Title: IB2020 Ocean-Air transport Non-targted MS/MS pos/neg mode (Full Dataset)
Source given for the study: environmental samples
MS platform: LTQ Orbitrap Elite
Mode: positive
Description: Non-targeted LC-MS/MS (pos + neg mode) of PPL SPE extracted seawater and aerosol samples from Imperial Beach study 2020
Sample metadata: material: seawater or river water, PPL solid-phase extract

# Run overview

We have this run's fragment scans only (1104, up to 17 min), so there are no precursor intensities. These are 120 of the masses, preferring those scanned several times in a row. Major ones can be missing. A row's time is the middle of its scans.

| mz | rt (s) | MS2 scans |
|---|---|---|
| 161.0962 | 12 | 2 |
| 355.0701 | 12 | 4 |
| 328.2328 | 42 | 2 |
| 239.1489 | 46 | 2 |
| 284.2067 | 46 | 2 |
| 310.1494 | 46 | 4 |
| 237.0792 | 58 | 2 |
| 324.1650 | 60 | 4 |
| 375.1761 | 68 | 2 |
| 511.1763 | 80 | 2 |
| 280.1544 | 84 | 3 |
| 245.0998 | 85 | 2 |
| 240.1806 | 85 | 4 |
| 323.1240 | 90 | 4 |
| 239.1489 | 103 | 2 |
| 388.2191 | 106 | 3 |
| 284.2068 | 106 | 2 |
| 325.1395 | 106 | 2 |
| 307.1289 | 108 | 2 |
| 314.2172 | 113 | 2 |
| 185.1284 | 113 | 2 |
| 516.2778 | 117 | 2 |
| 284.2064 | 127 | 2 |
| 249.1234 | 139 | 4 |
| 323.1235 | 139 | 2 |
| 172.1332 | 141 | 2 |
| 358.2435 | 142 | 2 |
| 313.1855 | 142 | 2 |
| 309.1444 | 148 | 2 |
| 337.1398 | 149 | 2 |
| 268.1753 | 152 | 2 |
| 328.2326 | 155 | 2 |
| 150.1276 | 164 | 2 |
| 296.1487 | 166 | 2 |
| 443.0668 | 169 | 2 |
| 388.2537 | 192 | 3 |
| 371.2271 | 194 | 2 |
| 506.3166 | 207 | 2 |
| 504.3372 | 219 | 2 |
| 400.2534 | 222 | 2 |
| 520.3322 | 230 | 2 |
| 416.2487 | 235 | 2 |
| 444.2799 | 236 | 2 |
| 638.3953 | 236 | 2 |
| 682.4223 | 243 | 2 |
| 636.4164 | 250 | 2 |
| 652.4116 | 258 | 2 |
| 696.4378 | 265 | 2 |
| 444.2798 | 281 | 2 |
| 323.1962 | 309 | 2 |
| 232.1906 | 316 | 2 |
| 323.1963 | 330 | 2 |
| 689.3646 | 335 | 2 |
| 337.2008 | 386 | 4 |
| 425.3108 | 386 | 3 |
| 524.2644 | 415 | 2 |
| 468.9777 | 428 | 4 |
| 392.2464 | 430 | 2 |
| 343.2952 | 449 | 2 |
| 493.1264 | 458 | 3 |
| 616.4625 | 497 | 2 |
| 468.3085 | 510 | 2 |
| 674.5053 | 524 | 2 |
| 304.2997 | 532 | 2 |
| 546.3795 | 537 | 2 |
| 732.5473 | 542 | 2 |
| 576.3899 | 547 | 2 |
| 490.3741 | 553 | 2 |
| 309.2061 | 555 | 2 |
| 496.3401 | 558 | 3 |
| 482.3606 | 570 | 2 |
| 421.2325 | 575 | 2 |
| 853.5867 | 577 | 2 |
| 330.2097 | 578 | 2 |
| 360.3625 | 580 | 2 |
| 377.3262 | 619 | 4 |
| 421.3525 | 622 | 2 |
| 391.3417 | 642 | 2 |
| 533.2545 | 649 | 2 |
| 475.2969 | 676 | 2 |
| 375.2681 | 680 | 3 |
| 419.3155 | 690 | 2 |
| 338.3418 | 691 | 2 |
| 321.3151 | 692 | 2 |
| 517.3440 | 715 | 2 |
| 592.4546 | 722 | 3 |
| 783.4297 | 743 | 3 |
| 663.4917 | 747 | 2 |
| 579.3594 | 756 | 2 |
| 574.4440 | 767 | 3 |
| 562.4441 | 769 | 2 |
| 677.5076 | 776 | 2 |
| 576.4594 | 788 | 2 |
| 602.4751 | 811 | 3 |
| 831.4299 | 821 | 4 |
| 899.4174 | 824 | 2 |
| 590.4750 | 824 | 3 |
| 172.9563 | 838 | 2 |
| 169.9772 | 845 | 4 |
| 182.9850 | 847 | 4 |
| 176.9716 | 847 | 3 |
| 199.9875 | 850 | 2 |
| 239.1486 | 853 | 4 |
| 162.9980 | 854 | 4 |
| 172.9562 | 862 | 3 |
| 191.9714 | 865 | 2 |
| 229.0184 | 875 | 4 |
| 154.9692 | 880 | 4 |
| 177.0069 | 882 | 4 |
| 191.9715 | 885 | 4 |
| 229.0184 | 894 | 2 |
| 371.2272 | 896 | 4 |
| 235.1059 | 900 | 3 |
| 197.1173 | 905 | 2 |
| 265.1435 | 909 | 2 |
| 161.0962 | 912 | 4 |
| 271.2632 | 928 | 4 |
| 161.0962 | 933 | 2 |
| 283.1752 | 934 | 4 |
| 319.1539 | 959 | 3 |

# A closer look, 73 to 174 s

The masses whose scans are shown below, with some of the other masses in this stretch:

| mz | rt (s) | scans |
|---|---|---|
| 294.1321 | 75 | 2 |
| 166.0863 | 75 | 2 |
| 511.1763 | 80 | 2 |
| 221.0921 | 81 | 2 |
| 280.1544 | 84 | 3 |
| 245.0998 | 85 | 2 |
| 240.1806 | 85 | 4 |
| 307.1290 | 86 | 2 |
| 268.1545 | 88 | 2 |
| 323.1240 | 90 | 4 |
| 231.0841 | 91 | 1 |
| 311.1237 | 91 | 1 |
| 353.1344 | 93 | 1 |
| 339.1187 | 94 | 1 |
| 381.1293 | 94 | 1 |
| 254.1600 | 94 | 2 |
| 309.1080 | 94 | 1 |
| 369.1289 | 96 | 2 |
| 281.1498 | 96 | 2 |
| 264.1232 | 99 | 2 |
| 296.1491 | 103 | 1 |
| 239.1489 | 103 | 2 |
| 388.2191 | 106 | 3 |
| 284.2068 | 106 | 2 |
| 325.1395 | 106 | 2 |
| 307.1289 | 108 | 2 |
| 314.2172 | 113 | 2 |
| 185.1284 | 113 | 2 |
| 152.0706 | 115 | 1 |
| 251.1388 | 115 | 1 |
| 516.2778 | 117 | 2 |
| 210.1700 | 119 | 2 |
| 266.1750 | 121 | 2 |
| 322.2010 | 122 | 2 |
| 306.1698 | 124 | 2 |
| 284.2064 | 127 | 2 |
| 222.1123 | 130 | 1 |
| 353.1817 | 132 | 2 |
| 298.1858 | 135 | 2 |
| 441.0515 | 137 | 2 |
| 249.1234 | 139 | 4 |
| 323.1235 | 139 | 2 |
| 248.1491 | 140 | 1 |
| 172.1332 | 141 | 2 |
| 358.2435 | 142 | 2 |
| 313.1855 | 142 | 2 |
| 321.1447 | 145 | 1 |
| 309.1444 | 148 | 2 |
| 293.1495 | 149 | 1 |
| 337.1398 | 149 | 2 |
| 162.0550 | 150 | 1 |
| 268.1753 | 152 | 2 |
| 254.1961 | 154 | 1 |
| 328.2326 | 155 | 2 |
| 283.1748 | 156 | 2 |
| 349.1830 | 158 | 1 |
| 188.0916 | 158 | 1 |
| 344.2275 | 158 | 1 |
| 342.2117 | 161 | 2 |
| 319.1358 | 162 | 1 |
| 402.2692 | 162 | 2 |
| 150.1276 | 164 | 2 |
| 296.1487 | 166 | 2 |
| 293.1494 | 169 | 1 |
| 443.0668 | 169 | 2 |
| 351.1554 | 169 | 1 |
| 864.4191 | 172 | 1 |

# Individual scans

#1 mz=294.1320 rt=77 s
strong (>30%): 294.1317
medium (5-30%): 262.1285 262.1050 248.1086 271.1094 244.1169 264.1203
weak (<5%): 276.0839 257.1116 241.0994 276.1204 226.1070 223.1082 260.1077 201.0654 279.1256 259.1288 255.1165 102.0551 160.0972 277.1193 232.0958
Mass differences fit H2O to 276.1204, CH2O to 264.1203, CH4O to 262.1050.

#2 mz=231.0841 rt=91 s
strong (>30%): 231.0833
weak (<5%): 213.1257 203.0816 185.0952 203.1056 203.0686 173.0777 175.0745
Ion formula probably C8H16NaO6+. This scan alone may not settle the call.

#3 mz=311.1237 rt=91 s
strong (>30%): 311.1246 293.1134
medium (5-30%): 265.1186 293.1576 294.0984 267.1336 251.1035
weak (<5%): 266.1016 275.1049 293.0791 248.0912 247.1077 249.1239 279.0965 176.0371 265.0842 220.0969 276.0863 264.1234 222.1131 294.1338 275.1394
Mass differences fit CO2 to 267.1336, CH3NO to 266.1016.

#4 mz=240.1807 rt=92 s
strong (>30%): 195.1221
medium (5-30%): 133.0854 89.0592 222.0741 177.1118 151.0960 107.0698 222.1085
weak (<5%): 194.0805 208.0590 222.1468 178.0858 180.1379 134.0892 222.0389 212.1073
Ion C10H26NO5+, likely [M+NH4]+ of C10H22O5; structure open. Likely class: Organooxygen compounds. This scan alone may not settle the call.
Peaks:
195.1221 = C8H19O5+
177.1118 = C8H17O4+
151.0960 = C6H15O4+
107.0698 = C4H11O3+
89.0592 = C4H9O2+
Ranked candidates for C10H22O5 [M+NH4]+:
3,6,9,12-Tetraoxatetradecan-1-ol, CCOCCOCCOCCOCCO (0.35)
none of these (0.65)

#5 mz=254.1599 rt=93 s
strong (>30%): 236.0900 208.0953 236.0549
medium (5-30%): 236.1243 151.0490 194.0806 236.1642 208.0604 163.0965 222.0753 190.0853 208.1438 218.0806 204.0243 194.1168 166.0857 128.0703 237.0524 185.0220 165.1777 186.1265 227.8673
The ion is C10H24NO6+. This scan alone may not settle the call.

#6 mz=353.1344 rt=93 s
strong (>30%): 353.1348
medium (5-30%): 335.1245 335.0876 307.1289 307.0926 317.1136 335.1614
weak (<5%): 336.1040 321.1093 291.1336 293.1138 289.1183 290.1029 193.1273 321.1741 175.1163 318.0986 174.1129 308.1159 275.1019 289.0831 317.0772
Ion formula probably C16H21N2O7+. This scan alone may not settle the call.

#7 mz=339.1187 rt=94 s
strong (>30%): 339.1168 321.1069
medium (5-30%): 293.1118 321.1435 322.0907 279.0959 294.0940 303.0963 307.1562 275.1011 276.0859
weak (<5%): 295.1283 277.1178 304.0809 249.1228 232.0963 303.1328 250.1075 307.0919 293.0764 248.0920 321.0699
Ion C15H19N2O7+, likely [M+H]+ of C15H18N2O7; structure open.
Peaks:
339.1168 = C15H19N2O7+ (precursor)
322.0907 = C15H16NO7+
321.1069 = C15H17N2O6+
307.0919 = C14H15N2O6+
304.0809 = C15H14NO6+
303.0963 = C15H15N2O5+
295.1283 = C14H19N2O5+
293.1118 = C14H17N2O5+
293.0764 = C13H13N2O6+
279.0959 = C13H15N2O5+
277.1178 = C14H17N2O4+
276.0859 = C14H14NO5+
275.1011 = C14H15N2O4+
249.1228 = C13H17N2O3+
232.0963 = C13H14NO3+

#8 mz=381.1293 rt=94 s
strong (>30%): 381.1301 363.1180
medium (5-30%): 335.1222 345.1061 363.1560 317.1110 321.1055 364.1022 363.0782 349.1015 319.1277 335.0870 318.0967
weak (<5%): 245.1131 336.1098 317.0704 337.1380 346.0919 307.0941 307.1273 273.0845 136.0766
Reads as metal adduct ion.

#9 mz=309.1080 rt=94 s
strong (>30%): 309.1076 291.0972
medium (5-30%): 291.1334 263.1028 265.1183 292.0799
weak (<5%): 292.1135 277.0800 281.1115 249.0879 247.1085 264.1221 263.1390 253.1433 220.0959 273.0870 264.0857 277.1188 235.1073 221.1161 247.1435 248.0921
The ion is C14H17N2O6+.

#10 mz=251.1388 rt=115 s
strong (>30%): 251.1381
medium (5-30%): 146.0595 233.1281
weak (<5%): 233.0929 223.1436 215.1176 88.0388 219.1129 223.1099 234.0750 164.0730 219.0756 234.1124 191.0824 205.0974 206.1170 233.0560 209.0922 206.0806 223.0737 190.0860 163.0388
Ion C13H19N2O3+, likely [M+H]+ of C13H18N2O3; structure open.
Peaks:
251.1381 = C13H19N2O3+ (precursor)
234.1124 = C13H16NO3+
233.1281 = C13H17N2O2+
223.1436 = C12H19N2O2+
219.1129 = C12H15N2O2+
215.1176 = C13H15N2O+
209.0922 = C10H13N2O3+
206.1170 = C12H16NO2+
206.0806 = C11H12NO3+
190.0860 = C11H12NO2+
163.0388 = C9H7O3+
146.0595 = C9H8NO+
88.0388 = C3H6NO2+

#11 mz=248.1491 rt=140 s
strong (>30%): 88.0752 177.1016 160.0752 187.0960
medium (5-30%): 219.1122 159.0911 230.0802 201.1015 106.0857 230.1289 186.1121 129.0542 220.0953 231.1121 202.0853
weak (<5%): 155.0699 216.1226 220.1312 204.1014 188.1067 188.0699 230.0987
Ion C11H22NO5+, likely [M+H]+ of C11H21NO5; structure open. This scan alone may not settle the call.
Peaks:
187.0960 = C9H15O4+
186.1121 = C9H16NO3+
160.0752 = C10H10NO+
129.0542 = C6H9O3+
106.0857 = C4H12NO2+
88.0752 = C4H10NO+
Ranked candidates for C11H21NO5 [M+H]+:
7-[bis(2-hydroxyethyl)amino]-7-oxoheptanoic acid, O=C(O)CCCCCC(=O)N(CCO)CCO (0.07)
O=C(O)CCCCCC(=O)OCCNCCO (in silico) (0.05)
none of these (0.88)

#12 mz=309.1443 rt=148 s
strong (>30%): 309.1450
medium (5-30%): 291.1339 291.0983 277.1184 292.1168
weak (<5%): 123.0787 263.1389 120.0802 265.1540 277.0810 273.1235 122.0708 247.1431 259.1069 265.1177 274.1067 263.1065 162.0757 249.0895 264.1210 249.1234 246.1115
The ion is C15H21N2O5+.

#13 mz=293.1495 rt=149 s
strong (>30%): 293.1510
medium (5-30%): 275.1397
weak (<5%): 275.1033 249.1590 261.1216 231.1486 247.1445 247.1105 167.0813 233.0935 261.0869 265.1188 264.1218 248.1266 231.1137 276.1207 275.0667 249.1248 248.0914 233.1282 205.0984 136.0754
Mass differences fit CH4O to 261.1216, CO2 to 249.1590. Low-mass fragments fit 167.0813 C8H11N2O2+.

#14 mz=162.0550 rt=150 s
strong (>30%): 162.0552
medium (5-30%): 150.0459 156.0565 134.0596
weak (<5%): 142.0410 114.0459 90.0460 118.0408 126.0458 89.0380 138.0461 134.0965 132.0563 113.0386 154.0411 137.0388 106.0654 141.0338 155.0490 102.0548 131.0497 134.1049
The ion is C9H8NO2+.

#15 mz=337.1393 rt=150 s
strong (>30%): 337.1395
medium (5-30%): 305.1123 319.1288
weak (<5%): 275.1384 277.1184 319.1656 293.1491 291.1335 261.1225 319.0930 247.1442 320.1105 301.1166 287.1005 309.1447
Ion formula probably C16H21N2O6+.
Peaks:
337.1395 = C16H21N2O6+ (precursor)
320.1105 = C16H18NO6+
305.1123 = C15H17N2O5+
301.1166 = C16H17N2O4+
293.1491 = C15H21N2O4+
291.1335 = C15H19N2O4+
287.1005 = C15H15N2O4+
275.1384 = C15H19N2O3+
261.1225 = C14H17N2O3+

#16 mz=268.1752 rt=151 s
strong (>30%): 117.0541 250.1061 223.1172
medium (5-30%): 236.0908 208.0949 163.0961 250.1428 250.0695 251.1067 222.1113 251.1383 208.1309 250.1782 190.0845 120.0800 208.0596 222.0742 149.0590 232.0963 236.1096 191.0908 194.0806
The ion is C11H26NO6+. This scan alone may not settle the call.

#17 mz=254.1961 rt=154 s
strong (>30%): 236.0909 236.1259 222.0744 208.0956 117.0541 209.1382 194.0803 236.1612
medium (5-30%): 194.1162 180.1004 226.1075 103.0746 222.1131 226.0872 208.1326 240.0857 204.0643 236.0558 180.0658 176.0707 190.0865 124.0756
Ion formula probably C11H28NO5+. This scan alone may not settle the call.

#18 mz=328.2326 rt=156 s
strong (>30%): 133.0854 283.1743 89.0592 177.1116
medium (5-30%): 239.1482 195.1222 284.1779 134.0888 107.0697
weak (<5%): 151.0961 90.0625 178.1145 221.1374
[M+NH4]+ of C14H30O7; best candidate, uncertain: CCOCCOCCOCCOCCOCCOCCO.
Peaks:
283.1743 = C12H27O7+
239.1482 = C10H23O6+
195.1222 = C8H19O5+
177.1116 = C8H17O4+
151.0961 = C6H15O4+
133.0854 = C6H13O3+
107.0697 = C4H11O3+
89.0592 = C4H9O2+
Ranked candidates for C14H30O7 [M+NH4]+:
CCOCCOCCOCCOCCOCCOCCO (0.62)
none of these (0.38)

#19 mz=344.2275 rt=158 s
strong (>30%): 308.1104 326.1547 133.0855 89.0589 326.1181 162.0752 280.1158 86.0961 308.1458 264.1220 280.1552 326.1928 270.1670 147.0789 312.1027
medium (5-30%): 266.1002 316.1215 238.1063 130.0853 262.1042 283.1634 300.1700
Ion formula probably C14H34NO8+. This scan alone may not settle the call.

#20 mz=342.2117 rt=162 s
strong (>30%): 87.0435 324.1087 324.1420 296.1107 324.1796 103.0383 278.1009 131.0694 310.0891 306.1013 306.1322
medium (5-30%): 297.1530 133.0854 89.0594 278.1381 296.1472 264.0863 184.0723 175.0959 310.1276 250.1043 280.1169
Ion formula probably C14H32NO8+.

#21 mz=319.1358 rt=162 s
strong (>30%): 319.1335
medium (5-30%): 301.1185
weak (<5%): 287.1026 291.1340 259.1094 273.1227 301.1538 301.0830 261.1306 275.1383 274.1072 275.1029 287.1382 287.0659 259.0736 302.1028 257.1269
Probably not a sample metabolite as such: calcium adduct ion, CaC12H27N2O3S+.

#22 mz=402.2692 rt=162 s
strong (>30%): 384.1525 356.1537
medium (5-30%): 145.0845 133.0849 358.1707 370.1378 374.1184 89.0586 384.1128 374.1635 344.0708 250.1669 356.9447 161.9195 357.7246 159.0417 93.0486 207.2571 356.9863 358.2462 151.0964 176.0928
Ion formula probably C17H40NO9+. This scan alone may not settle the call.

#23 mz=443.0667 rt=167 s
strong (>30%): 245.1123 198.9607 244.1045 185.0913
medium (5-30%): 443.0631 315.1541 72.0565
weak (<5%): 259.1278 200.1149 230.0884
Candidate ion formulas, none certain: C18H20ClN2O7S+ 0.08.

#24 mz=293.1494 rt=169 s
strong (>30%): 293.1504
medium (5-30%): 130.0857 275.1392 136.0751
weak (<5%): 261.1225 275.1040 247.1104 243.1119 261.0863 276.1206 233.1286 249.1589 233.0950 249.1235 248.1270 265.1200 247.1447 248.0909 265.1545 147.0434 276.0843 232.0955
Mass differences fit CH4O to 261.1225. Low-mass fragments fit 136.0751 C8H10NO+, 130.0857 C6H12NO2+.

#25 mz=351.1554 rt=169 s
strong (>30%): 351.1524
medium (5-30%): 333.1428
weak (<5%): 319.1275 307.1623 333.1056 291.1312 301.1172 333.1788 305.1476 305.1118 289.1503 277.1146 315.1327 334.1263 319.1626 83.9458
Reads as metal adduct ion.

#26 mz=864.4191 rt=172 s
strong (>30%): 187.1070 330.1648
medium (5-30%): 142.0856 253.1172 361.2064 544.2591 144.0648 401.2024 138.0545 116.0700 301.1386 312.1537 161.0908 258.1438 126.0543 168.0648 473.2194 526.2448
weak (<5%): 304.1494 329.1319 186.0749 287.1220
Ion C36H62N7O17+, likely [M+H]+ of C36H61N7O17; structure open. Likely class: Carboxylic acids and derivatives.
Peaks:
361.2064 = C15H29N4O6+
330.1648 = C14H24N3O6+
312.1537 = C14H22N3O5+
304.1494 = C12H22N3O6+
258.1438 = C11H20N3O4+
253.1172 = C12H17N2O4+
187.1070 = C8H15N2O3+
186.0749 = C8H12NO4+
168.0648 = C8H10NO3+
161.0908 = C6H13N2O3+
144.0648 = C6H10NO3+
142.0856 = C7H12NO2+
138.0545 = C7H8NO2+
126.0543 = C6H8NO2+
116.0700 = C5H10NO2+

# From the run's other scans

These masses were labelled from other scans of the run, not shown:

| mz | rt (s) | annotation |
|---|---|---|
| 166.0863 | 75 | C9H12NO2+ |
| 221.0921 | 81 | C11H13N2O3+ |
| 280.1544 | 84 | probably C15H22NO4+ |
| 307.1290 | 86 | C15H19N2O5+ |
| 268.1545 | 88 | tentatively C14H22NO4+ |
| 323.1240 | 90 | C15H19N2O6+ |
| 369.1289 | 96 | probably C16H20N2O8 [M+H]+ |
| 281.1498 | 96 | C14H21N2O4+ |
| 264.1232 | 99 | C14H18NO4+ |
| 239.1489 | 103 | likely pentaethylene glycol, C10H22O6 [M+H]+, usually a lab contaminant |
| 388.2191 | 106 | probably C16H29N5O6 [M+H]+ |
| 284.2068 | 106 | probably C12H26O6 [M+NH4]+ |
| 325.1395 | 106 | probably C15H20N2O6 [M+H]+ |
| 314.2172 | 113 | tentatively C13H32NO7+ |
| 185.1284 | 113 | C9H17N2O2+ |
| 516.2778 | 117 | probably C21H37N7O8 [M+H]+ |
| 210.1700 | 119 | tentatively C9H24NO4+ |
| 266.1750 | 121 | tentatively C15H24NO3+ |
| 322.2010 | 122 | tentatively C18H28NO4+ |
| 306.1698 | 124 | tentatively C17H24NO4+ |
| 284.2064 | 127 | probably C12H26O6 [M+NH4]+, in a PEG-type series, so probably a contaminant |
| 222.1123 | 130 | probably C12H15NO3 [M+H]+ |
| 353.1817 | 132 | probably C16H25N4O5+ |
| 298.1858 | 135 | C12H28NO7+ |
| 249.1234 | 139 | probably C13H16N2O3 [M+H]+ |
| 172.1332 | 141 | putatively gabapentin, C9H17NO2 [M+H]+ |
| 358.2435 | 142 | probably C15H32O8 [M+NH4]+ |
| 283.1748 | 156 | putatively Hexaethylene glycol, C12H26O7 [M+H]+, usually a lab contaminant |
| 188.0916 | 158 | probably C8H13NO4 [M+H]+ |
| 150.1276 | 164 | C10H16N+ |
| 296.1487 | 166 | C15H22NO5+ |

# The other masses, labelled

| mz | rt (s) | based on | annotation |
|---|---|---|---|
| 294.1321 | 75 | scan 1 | no label |
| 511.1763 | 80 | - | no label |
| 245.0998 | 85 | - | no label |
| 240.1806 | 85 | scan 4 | probably C10H22O5 [M+NH4]+ |
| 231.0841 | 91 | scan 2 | tentatively C8H16NaO6+ |
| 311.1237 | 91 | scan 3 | no label |
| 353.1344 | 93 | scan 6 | tentatively C16H21N2O7+ |
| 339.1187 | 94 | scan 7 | probably C15H18N2O7 [M+H]+ |
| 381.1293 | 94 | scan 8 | probably a metal adduct ion |
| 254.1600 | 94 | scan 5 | probably C10H24NO6+ |
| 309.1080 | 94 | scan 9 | probably C14H17N2O6+ |
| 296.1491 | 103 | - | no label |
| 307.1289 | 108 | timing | probably [M+H-H2O]+ of the molecule that gives 325.1395 (C15H20N2O6) |
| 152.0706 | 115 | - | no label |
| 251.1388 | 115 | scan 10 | probably C13H18N2O3 [M+H]+ |
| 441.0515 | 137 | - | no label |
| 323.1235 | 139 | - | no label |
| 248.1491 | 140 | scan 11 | probably C11H21NO5 [M+H]+ |
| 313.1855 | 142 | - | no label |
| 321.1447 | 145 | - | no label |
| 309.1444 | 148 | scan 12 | probably C15H21N2O5+ |
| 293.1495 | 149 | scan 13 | no label |
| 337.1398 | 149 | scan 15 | tentatively C16H21N2O6+ |
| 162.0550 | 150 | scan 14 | probably C9H8NO2+ |
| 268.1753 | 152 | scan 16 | probably C11H26NO6+, in a PEG-type series, so probably a contaminant |
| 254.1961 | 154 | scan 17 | tentatively C11H28NO5+ |
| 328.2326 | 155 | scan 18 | tentatively CCOCCOCCOCCOCCOCCOCCO, C14H30O7 [M+NH4]+, usually a lab contaminant |
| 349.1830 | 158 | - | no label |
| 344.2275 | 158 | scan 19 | tentatively C14H34NO8+ |
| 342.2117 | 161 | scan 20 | tentatively C14H32NO8+ |
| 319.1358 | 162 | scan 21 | probably a calcium adduct ion |
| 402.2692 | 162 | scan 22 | tentatively C17H40NO9+ |
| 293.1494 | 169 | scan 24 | no label |
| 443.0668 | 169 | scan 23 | no label |
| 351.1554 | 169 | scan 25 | probably a metal adduct ion |
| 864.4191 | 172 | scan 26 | probably C36H61N7O17 [M+H]+ |

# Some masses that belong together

- At 106 s, 2 masses probably come from one molecule, C15H20N2O6: 325.1395 [M+H]+ and 307.1289 [M+H-H2O]+.